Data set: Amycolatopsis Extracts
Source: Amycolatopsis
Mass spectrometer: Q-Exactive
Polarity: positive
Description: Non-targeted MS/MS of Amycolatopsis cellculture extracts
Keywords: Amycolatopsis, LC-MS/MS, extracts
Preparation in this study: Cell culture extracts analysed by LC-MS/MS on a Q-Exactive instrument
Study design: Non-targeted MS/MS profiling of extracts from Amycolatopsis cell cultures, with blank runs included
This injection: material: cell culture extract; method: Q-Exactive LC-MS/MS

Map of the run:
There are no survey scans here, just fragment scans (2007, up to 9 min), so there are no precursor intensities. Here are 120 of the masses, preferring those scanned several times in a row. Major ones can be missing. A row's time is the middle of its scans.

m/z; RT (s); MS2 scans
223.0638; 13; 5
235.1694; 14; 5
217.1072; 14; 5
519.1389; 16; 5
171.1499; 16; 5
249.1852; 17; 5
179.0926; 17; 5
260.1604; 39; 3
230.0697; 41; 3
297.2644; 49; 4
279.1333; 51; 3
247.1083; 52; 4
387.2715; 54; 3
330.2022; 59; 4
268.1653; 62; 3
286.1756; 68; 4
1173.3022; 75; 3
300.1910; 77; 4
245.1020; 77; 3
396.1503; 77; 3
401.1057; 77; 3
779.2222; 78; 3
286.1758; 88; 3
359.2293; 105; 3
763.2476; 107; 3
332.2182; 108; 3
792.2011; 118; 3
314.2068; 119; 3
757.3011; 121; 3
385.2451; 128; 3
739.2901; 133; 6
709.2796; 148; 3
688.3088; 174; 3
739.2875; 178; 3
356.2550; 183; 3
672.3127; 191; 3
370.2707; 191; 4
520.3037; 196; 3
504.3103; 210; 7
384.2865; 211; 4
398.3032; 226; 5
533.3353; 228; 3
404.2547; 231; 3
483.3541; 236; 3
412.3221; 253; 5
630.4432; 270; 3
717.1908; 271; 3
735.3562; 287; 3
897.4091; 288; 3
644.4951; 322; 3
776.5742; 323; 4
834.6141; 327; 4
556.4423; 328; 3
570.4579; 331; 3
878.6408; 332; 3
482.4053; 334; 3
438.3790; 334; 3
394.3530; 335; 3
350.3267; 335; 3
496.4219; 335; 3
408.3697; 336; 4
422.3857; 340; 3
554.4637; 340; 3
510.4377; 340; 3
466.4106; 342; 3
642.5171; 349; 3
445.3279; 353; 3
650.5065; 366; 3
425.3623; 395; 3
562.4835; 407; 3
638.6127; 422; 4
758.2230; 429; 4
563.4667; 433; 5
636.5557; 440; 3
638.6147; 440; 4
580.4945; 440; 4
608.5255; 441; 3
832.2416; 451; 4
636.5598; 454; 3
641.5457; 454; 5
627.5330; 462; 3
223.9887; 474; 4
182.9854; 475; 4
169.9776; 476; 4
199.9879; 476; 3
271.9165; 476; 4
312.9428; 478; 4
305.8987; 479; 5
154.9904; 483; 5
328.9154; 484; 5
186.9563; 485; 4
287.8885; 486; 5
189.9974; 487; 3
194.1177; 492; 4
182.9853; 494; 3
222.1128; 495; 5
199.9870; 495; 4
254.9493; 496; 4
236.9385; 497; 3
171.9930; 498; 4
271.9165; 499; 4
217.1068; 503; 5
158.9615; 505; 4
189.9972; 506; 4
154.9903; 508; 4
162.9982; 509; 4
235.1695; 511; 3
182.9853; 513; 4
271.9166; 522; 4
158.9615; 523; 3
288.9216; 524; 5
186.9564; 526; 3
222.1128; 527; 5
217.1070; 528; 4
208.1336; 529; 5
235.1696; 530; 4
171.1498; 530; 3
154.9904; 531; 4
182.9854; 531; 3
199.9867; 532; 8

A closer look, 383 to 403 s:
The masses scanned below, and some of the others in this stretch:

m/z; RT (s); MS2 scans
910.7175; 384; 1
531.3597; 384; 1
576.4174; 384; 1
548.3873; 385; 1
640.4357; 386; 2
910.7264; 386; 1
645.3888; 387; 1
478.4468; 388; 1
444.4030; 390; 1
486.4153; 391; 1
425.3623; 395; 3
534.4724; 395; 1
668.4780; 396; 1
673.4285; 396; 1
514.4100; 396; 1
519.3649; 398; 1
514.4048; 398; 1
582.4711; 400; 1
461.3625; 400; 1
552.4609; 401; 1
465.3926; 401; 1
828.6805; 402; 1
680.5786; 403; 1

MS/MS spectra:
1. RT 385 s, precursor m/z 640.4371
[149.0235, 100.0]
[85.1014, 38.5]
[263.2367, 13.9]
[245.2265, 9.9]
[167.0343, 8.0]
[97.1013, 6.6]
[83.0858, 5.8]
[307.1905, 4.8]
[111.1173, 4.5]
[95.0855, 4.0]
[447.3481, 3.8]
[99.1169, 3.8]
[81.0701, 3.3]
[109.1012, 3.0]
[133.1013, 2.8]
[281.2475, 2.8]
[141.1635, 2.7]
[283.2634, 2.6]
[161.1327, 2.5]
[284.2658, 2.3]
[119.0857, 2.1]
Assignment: Small ions: 97.1013 C7H13+, 85.1014 C6H13+, 83.0858 C6H11+. Formula candidates: C42H58NO4+, score 0.25. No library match.

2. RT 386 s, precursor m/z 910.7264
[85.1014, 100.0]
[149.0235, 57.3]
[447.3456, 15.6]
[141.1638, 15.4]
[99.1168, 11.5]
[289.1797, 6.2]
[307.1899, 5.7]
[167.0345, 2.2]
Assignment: Small ions: 141.1638 C10H21+, 99.1168 C7H15+, 85.1014 C6H13+. No confident formula. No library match.

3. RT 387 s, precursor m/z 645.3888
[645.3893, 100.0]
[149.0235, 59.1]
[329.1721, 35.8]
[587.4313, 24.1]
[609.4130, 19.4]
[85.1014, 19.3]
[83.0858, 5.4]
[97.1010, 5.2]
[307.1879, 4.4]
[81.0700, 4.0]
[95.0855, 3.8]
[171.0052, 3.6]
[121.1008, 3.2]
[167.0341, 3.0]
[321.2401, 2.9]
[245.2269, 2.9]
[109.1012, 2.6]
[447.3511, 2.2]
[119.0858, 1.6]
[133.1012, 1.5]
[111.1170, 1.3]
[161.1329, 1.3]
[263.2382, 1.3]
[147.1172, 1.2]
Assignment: Precursor loses HCl to 609.4130. Small ions: 121.1008 C9H13+, 97.1010 C7H13+, 95.0855 C7H11+, 85.1014 C6H13+, 83.0858 C6H11+, 81.0700 C6H9+. No confident formula. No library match.

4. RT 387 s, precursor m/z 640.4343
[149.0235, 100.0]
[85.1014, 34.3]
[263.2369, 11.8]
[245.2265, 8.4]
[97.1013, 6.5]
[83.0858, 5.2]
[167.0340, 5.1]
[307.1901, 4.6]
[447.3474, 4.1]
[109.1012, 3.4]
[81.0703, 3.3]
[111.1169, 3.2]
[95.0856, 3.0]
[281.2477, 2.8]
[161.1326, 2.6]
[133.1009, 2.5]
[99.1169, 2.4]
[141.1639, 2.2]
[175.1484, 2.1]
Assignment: Formula candidates: C35H63NO7P+, score 0.54; C42H58NO4+, score 0.09. If right, neutral C35H62NO7P, [M+H]+. Under C35H63NO7P+: fragment formulas: 447.3474 C28H47O4+, 307.1901 C18H27O4+, 263.2369 C18H31O+, 245.2265 C18H29+, 167.0340 C8H7O4+, 149.0235 C8H5O3+, 97.1013 C7H13+, 85.1014 C6H13+, 83.0858 C6H11+. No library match.

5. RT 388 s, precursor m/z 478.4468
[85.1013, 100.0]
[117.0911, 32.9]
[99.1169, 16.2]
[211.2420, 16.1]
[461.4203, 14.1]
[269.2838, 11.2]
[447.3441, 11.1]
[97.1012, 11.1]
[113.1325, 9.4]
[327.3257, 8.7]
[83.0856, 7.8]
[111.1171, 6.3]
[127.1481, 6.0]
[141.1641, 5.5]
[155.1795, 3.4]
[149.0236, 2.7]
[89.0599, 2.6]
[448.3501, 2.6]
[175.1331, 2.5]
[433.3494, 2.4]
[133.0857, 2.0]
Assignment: Ion C27H60NO5+, likely [M+NH4]+ of C27H56O5; structure open. This scan alone may not settle the call.
Peaks:
- 461.4203: C27H57O5+
- 211.2420: C15H31+
- 141.1641: C10H21+
- 127.1481: C9H19+
- 117.0911: C6H13O2+
- 113.1325: C8H17+
- 111.1171: C8H15+
- 99.1169: C7H15+
- 97.1012: C7H13+
- 85.1013: C6H13+
- 83.0856: C6H11+

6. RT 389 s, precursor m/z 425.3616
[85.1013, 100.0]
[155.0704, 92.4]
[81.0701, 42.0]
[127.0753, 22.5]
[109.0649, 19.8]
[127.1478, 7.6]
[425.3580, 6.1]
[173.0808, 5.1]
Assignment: Likely DINCH, CC(C)CCCCCCOC(=O)C1CCCCC1C(=O)OCCCCCCC(C)C (C26H48O4, [M+H]+). Class: Fatty Acyls.
Ranked candidates for C26H48O4 [M+H]+:
- DINCH, CC(C)CCCCCCOC(=O)C1CCCCC1C(=O)OCCCCCCC(C)C: 0.82
- dinonyl cyclohexane-1,2-dicarboxylate, CCCCCCCCCOC(=O)C1CCCCC1C(=O)OCCCCCCCCC: 0.04
- something else: 0.14
Peaks:
- 425.3580: C26H49O4+ (precursor)
- 173.0808: C8H13O4+
- 155.0704: C8H11O3+
- 127.1478: C9H19+ (piece *CCCCCCC(C)C)
- 127.0753: C7H11O2+
- 109.0649: C7H9O+
- 85.1013: C6H13+ (piece *CCCC(C)C)
- 81.0701: C6H9+

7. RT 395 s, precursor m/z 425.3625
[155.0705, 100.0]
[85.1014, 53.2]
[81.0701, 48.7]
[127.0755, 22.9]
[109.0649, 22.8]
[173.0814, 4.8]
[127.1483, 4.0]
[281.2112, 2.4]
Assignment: Likely DINCH, CC(C)CCCCCCOC(=O)C1CCCCC1C(=O)OCCCCCCC(C)C (C26H48O4, [M+H]+). Class: Fatty Acyls.
Ranked candidates for C26H48O4 [M+H]+:
- DINCH, CC(C)CCCCCCOC(=O)C1CCCCC1C(=O)OCCCCCCC(C)C: 0.82
- dinonyl cyclohexane-1,2-dicarboxylate, CCCCCCCCCOC(=O)C1CCCCC1C(=O)OCCCCCCCCC: 0.04
- something else: 0.14
Peaks:
- 173.0814: C8H13O4+
- 155.0705: C8H11O3+
- 127.1483: C9H19+ (piece *CCCCCCC(C)C)
- 127.0755: C7H11O2+
- 109.0649: C7H9O+
- 85.1014: C6H13+ (piece *CCCC(C)C)
- 81.0701: C6H9+

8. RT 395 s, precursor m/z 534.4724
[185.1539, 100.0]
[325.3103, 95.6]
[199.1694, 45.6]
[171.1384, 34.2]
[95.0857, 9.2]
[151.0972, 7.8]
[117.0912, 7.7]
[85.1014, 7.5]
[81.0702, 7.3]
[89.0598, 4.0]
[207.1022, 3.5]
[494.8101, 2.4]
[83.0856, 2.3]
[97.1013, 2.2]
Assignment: Formula candidates: C30H64NO6+, score 0.57. If right, neutral C30H60O6, [M+NH4]+. Under C30H64NO6+: peaks explained: 199.1694 C12H23O2+, 185.1539 C11H21O2+, 171.1384 C10H19O2+, 151.0972 C6H15O4+, 117.0912 C6H13O2+, 95.0857 C7H11+, 85.1014 C6H13+, 81.0702 C6H9+. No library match.

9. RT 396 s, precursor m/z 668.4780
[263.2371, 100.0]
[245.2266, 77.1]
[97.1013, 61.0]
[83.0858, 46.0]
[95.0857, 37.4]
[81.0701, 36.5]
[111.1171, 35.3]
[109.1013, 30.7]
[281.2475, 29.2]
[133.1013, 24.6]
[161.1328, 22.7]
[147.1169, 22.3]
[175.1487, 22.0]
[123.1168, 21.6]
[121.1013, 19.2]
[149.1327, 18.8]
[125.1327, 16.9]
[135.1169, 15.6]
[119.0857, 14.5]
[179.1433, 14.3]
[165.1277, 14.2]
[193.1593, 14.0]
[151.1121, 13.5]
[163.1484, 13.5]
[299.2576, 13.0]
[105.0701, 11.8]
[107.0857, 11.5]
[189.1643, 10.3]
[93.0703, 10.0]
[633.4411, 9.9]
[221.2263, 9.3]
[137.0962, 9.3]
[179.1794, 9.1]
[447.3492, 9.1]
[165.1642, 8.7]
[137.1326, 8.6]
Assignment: Small ions: 165.1642 C12H21+, 165.1277 C11H17O+, 163.1484 C12H19+, 161.1328 C12H17+, 151.1121 C10H15O+, 149.1327 C11H17+, 147.1169 C11H15+, 137.1326 C10H17+, 135.1169 C10H15+, 133.1013 C10H13+, 125.1327 C9H17+, 123.1168 C9H15+, 121.1013 C9H13+, 119.0857 C9H11+, 111.1171 C8H15+, 109.1013 C8H13+, 107.0857 C8H11+, 105.0701 C8H9+, 97.1013 C7H13+, 95.0857 C7H11+, 93.0703 C7H9+, 83.0858 C6H11+, 81.0701 C6H9+. No confident formula. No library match.

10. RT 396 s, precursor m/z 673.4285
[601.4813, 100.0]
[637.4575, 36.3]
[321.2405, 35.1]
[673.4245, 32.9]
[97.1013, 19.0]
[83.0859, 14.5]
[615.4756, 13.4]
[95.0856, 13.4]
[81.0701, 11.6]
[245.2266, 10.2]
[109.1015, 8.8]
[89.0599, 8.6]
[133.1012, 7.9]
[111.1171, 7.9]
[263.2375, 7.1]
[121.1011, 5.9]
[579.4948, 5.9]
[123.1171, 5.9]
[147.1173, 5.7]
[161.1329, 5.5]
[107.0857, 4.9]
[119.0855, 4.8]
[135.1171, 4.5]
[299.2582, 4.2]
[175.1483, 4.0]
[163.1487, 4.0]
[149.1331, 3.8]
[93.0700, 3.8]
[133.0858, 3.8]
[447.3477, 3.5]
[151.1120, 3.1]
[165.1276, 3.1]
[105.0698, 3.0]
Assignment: Small ions: 161.1329 C12H17+, 147.1173 C11H15+, 133.1012 C10H13+, 123.1171 C9H15+, 121.1011 C9H13+, 111.1171 C8H15+, 109.1015 C8H13+, 97.1013 C7H13+, 95.0856 C7H11+, 89.0599 C4H9O2+, 83.0859 C6H11+, 81.0701 C6H9+. No confident formula. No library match.

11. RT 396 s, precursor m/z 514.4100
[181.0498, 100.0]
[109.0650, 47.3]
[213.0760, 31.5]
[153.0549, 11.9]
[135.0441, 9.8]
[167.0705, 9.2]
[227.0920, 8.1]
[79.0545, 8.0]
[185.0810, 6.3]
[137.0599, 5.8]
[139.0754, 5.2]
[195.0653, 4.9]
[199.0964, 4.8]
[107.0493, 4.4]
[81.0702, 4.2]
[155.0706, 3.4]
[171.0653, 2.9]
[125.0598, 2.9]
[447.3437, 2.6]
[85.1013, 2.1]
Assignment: Ion C29H56NO6+, likely [M+NH4]+ of C29H52O6; structure open.
Peaks:
- 227.0920: C11H15O5+
- 213.0760: C10H13O5+
- 199.0964: C10H15O4+
- 195.0653: C10H11O4+
- 185.0810: C9H13O4+
- 181.0498: C9H9O4+
- 167.0705: C9H11O3+
- 153.0549: C8H9O3+
- 139.0754: C8H11O2+
- 137.0599: C8H9O2+
- 135.0441: C8H7O2+
- 109.0650: C7H9O+
- 107.0493: C7H7O+
- 81.0702: C6H9+
- 79.0545: C6H7+

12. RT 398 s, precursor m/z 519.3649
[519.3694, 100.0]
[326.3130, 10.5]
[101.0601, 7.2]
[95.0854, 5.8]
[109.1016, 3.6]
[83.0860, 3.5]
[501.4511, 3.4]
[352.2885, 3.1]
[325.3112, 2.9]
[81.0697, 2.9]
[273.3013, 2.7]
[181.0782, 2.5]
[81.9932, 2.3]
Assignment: Comes out with scan 11, and together they fit one molecule, C29H52O6, as [M+NH4]+ there and [M+Na]+ here. The ion is then C29H52NaO6+.
Peaks:
- 519.3694: C29H52NaO6+ (precursor)
- 325.3112: C21H41O2+
- 109.1016: C8H13+
- 101.0601: C5H9O2+
- 95.0854: C7H11+
- 83.0860: C6H11+
- 81.0697: C6H9+

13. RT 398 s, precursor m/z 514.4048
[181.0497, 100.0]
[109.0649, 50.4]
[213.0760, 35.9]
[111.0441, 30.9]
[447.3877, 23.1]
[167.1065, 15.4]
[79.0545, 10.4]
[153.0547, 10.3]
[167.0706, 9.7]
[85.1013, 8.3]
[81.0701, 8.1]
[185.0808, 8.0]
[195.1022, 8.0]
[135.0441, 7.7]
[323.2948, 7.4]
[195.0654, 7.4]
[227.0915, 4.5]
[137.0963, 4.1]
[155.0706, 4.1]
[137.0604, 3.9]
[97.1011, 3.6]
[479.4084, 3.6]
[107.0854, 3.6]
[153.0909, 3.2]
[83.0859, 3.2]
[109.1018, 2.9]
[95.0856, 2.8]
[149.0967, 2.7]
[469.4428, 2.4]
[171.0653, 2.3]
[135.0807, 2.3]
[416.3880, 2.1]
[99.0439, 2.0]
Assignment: Small ions: 85.1013 C6H13+, 81.0701 C6H9+, 79.0545 C6H7+. No confident formula. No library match.

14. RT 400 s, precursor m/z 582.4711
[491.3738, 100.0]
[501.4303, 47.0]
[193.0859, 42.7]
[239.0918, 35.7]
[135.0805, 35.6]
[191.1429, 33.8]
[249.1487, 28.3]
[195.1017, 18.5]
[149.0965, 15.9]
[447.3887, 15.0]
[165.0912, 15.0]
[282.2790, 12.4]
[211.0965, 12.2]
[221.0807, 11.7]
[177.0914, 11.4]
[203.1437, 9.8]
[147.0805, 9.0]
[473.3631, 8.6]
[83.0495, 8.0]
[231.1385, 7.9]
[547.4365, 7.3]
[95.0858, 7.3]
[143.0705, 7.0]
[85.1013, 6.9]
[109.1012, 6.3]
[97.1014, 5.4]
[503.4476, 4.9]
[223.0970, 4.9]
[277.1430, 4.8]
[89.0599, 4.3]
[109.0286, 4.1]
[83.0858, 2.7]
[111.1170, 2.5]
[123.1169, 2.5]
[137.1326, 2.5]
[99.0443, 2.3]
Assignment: Small ions: 149.0965 C10H13O+, 143.0705 C7H11O3+, 109.1012 C8H13+, 97.1014 C7H13+, 95.0858 C7H11+, 85.1013 C6H13+, 83.0495 C5H7O+. No confident formula. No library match.

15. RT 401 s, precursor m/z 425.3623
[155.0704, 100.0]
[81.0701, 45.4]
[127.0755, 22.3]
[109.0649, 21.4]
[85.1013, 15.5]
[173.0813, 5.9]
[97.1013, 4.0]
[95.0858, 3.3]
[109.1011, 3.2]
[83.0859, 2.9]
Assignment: Likely DINCH, CC(C)CCCCCCOC(=O)C1CCCCC1C(=O)OCCCCCCC(C)C (C26H48O4, [M+H]+). Class: Fatty Acyls.
Ranked candidates for C26H48O4 [M+H]+:
- DINCH, CC(C)CCCCCCOC(=O)C1CCCCC1C(=O)OCCCCCCC(C)C: 0.81
- dinonyl cyclohexane-1,2-dicarboxylate, CCCCCCCCCOC(=O)C1CCCCC1C(=O)OCCCCCCCCC: 0.04
- something else: 0.15
Peaks:
- 173.0813: C8H13O4+
- 155.0704: C8H11O3+
- 127.0755: C7H11O2+
- 109.0649: C7H9O+
- 97.1013: C7H13+
- 85.1013: C6H13+ (piece *CCCC(C)C)
- 81.0701: C6H9+

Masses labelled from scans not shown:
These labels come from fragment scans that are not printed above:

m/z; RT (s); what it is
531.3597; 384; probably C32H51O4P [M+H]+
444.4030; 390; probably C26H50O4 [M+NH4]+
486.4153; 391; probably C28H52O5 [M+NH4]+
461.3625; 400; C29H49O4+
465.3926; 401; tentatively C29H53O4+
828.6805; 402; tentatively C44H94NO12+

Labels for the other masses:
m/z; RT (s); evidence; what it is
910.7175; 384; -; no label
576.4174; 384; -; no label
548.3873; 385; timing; probably [M+NH4]+ of the molecule that gives 531.3597 (C32H51O4P)
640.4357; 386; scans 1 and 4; no label
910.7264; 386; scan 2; no label
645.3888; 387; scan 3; no label
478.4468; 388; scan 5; probably C27H56O5 [M+NH4]+
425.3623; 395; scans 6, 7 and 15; likely DINCH, C26H48O4 [M+H]+, usually a lab contaminant
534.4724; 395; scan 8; no label
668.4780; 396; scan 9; no label
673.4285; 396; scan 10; no label
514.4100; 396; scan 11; probably C29H52O6 [M+NH4]+
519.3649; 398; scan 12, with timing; probably [M+Na]+ of the molecule that gives 514.4100 (C29H52O6)
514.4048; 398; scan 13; no label
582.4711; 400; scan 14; no label
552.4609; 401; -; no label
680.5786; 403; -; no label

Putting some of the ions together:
- At 384 s, 2 masses probably come from one molecule, C32H51O4P: 531.3597 [M+H]+ and 548.3873 [M+NH4]+.
- At 396 s, 2 masses probably come from one molecule, C29H52O6: 514.4100 [M+NH4]+ and 519.3649 [M+Na]+.